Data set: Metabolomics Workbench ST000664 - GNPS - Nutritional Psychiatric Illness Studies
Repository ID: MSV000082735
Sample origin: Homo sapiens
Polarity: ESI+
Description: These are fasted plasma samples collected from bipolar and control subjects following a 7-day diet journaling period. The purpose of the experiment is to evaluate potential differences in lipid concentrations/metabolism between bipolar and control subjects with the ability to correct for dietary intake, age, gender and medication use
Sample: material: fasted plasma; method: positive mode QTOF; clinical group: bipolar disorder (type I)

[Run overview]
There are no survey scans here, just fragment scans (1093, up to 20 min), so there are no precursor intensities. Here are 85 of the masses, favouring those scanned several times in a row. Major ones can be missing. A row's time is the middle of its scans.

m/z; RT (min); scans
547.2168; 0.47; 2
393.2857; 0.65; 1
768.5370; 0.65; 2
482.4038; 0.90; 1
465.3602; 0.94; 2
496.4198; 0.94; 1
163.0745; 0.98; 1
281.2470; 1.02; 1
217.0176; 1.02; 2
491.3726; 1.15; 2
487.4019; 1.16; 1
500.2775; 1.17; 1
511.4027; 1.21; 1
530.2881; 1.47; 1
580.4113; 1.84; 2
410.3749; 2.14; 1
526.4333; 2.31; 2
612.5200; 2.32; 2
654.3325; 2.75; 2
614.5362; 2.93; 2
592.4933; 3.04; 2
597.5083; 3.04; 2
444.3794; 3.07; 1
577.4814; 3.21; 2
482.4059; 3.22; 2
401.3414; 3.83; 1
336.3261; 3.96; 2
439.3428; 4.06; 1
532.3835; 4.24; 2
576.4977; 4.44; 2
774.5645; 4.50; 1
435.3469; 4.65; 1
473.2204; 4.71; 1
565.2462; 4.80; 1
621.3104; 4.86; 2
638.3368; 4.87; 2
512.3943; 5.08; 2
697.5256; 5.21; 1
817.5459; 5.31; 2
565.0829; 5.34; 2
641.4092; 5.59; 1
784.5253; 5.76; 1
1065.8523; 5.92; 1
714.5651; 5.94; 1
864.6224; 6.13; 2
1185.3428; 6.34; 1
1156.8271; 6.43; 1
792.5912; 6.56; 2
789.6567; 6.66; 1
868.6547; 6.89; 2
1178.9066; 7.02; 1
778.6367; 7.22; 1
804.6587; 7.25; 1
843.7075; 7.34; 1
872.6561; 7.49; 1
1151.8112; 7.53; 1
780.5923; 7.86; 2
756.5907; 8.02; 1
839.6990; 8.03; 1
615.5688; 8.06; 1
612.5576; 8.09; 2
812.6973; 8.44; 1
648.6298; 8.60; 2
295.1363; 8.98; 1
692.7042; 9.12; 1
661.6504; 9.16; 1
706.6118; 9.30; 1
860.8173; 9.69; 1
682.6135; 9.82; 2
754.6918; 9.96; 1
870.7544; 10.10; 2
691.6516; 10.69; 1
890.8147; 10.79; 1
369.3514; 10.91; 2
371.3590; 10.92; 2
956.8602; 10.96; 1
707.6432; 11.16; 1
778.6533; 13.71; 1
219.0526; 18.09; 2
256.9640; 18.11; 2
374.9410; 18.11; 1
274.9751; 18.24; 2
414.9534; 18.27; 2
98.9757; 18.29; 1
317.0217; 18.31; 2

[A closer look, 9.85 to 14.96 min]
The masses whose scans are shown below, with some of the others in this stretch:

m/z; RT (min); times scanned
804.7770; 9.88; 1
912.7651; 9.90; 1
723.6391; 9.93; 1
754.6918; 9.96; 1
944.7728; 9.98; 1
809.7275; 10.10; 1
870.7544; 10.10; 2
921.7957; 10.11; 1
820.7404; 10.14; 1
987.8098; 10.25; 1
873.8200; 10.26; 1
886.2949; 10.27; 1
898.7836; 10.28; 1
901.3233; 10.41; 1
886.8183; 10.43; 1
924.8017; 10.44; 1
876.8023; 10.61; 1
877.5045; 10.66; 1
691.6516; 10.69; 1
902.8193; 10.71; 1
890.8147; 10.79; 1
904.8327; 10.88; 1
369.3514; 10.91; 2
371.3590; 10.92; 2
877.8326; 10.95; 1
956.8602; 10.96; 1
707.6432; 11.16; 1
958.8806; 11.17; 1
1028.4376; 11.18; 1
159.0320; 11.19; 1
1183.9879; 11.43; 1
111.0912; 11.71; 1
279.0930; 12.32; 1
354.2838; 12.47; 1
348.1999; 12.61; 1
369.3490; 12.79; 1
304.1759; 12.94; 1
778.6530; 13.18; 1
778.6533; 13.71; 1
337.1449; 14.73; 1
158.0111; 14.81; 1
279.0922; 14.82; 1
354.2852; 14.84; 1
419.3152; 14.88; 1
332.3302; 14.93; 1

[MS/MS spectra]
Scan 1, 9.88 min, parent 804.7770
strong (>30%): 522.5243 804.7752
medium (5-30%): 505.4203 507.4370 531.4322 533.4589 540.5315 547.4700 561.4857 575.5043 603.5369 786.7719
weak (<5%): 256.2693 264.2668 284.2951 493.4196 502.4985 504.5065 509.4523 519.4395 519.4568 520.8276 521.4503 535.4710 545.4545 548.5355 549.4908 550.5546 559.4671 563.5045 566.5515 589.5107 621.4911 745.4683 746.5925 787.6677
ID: Ion formula probably C52H102NO4+.

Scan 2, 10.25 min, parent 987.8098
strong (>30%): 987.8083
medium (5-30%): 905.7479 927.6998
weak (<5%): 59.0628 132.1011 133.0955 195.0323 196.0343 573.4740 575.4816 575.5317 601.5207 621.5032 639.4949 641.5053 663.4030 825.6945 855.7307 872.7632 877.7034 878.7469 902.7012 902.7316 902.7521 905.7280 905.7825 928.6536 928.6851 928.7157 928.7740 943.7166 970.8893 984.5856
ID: Ion formula probably C63H107N2O6+. Another ion of the same compound would help confirm this.

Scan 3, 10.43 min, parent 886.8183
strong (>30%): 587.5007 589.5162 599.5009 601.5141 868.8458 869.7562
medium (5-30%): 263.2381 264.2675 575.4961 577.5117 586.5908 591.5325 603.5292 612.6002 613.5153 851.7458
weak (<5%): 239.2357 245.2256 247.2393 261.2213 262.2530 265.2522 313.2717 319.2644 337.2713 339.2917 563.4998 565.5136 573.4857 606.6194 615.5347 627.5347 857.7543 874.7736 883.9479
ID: Ion formula probably C57H108NO5+. Another ion of the same compound would help confirm this.

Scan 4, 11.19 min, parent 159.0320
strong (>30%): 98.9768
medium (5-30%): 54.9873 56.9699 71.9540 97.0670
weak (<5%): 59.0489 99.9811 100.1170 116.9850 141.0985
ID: Reads as inorganic or metal-containing ion.

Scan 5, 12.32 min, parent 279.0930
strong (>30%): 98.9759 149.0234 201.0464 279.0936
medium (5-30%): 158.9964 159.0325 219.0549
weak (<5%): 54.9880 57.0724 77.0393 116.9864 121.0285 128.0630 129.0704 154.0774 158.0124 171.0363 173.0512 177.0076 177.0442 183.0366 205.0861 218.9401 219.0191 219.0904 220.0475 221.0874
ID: Composition C18H16OP+; not identified further.

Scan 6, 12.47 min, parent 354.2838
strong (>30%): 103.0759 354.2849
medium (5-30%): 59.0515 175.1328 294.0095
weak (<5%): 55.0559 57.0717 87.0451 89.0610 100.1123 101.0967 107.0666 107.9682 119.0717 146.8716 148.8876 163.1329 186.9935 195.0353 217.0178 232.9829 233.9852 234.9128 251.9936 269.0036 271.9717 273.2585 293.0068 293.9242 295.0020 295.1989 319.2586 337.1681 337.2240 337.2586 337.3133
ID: [M+NH4]+ of C17H36O6; a weak lead is CCCCOCCOCCOCOCCOCCOCCCC or something close to it. Likely class: Organooxygen compounds.
Peak assignments:
- 87.0451: C4H7O2+
- 101.0967: C6H13O+
- 103.0759: C5H11O2+
- 163.1329: C8H19O3+
- 175.1328: C9H19O3+
- 337.2586: C17H37O6+ (NH3 lost)
- 354.2849: precursor
Structure candidates for C17H36O6 [M+NH4]+, most likely first:
- CCCCOCCOCCOCOCCOCCOCCCC, p=39%
- other, p=61%

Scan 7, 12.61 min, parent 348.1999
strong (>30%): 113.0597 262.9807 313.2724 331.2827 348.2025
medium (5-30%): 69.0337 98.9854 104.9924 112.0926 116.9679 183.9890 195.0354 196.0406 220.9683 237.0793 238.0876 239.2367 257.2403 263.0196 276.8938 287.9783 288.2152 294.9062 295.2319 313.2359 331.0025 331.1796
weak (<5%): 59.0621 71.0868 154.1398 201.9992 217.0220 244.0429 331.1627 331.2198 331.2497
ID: Ion formula probably C16H30NO7+. This scan alone may not settle the call.

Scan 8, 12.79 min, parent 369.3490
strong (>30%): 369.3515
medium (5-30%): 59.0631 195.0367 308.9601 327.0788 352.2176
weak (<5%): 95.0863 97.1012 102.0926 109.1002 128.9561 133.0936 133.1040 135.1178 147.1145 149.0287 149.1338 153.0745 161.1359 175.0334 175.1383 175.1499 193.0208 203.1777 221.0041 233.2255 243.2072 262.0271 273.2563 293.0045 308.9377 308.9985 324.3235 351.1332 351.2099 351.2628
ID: Small ions: 135.1178 C10H15+, 102.0926 C5H12NO+, 97.1012 C7H13+, 95.0863 C7H11+.

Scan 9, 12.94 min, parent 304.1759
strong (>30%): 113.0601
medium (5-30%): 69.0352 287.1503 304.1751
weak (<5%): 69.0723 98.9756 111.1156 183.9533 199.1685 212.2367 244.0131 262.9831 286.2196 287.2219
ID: [M+NH4]+ of C14H22O6, probably C=C(C)C(=O)OCCOCCOCCOC(=O)C(=C)C. Likely class: Carboxylic acids and derivatives.
Peak assignments:
- 113.0601: C6H9O2+ from *CCOC(=O)C(=C)C
- 287.1503: C14H23O6+ (NH3 lost)
- 304.1751: precursor
Structure candidates for C14H22O6 [M+NH4]+, most likely first:
- C=C(C)C(=O)OCCOCCOCCOC(=O)C(=C)C, p=79%
- other, p=21%

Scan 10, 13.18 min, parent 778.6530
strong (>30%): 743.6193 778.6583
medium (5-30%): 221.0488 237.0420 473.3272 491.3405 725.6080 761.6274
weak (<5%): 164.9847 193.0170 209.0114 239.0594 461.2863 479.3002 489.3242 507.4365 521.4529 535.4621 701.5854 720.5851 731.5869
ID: Neutral losses: NH3 to 761.6274, H2O + NH3 to 743.6193.

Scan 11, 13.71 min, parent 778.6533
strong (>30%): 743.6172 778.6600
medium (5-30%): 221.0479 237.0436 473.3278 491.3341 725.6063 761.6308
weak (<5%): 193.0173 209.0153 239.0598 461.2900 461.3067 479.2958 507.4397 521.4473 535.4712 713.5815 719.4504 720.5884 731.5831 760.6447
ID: Neutral losses: NH3 to 761.6308, H2O + NH3 to 743.6172.

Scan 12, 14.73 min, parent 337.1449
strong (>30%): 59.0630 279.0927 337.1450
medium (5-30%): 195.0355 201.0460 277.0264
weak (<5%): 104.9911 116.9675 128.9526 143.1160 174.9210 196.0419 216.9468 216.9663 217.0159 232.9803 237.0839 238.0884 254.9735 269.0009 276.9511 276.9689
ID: [M+Na]+ of C19H23ClN2; a weak lead is Clomipramine, CN(C)CCCN1c2ccccc2CCc2ccc(Cl)cc21 or something close to it. Another ion of the same compound would help confirm this.
Peak assignments:
- 201.0460: C13H10Cl+
- 337.1450: precursor

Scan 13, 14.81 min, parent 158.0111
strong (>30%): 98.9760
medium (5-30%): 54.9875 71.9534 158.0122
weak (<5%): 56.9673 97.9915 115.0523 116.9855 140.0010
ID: Reads as inorganic or metal-containing ion.

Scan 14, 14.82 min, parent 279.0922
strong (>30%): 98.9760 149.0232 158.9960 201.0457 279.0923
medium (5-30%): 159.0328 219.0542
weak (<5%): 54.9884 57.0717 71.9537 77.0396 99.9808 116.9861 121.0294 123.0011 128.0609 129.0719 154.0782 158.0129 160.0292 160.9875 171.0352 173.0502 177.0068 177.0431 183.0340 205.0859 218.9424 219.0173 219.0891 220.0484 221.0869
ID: Reads as metal adduct ion.

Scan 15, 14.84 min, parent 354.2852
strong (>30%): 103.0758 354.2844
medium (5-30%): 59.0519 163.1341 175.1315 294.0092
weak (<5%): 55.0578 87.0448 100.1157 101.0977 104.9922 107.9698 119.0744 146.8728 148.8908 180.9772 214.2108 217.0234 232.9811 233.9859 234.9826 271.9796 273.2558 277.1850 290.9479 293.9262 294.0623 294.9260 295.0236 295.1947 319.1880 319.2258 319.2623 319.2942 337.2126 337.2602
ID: Ion formula probably C17H40NO6+. This scan alone may not settle the call.
Peak assignments:
- 87.0448: C4H7O2+
- 103.0758: C5H11O2+
- 163.1341: C8H19O3+
- 337.2602: C17H37O6+ (NH3 lost)
- 354.2844: precursor
Structure candidates for C17H36O6 [M+NH4]+, most likely first:
- CCCCOCCOCCOCOCCOCCOCCCC, p=26%
- other, p=74%

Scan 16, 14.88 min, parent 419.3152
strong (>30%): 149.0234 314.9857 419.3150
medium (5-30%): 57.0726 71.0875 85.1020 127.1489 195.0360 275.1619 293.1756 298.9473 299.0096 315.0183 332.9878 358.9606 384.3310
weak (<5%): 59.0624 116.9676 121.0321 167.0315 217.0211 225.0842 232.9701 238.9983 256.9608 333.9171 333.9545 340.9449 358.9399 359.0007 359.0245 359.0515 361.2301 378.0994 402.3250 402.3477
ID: [M+H]+ of C26H42O4; a weak lead is Diisononyl phthalate, CC(C)CCCCCCOC(=O)c1ccccc1C(=O)OCCCCCCC(C)C or something close to it. Likely class: Benzene and substituted derivatives.
Peak assignments:
- 85.1020: C6H13+
- 127.1489: C9H19+
- 149.0234: C8H5O3+
- 293.1756: C17H25O4+
- 419.3150: precursor

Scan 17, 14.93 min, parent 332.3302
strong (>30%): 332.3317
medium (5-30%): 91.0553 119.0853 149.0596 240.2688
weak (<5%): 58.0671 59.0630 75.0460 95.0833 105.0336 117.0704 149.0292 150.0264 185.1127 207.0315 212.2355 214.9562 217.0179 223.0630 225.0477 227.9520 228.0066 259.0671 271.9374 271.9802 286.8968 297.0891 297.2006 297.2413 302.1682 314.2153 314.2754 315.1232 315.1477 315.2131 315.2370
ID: Ion formula probably C23H42N+.

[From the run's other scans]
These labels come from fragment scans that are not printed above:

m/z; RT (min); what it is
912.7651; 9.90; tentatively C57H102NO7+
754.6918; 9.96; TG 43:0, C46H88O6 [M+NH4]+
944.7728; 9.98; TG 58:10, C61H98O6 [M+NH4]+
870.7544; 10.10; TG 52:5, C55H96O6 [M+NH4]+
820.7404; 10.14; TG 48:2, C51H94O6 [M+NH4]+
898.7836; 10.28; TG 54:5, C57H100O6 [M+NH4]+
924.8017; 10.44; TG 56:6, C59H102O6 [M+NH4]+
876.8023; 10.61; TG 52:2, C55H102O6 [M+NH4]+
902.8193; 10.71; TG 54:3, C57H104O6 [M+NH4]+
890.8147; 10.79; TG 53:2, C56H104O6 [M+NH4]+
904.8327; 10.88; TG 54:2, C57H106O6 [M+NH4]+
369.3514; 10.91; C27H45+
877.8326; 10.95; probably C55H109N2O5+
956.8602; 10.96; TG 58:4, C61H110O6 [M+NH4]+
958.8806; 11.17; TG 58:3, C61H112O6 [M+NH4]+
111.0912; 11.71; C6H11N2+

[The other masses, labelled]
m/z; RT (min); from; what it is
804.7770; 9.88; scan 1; tentatively C52H102NO4+
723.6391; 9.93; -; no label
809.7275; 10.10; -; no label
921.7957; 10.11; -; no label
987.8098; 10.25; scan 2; tentatively C63H107N2O6+
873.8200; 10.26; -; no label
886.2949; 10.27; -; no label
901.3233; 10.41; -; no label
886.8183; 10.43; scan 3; tentatively C57H108NO5+
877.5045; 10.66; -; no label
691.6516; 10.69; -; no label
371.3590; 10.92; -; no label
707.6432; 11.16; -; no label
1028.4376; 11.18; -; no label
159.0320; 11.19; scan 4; probably an inorganic or metal-containing ion
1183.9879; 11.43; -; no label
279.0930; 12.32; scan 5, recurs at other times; probably C18H16OP+ (perhaps background, or a peak's tail)
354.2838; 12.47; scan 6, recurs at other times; tentatively CCCCOCCOCCOCOCCOCCOCCCC or an isomer, C17H36O6 [M+NH4]+, usually a lab contaminant (perhaps background, or a peak's tail)
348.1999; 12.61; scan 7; tentatively C16H30NO7+
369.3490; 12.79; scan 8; no label
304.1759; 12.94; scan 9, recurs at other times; likely C=C(C)C(=O)OCCOCCOCCOC(=O)C(=C)C, C14H22O6 [M+NH4]+, usually a lab contaminant (perhaps background, or a peak's tail)
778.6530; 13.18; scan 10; no label
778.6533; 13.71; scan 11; no label
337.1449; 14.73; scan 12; tentatively Clomipramine or an isomer, C19H23ClN2 [M+Na]+
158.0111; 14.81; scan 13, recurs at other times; probably an inorganic or metal-containing ion (perhaps background, or a peak's tail)
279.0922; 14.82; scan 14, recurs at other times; probably a metal adduct ion (perhaps background, or a peak's tail)
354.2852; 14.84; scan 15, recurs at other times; tentatively C17H40NO6+ (perhaps background, or a peak's tail)
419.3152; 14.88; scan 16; tentatively Diisononyl phthalate or an isomer, C26H42O4 [M+H]+, usually a lab contaminant
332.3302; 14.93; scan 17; tentatively C23H42N+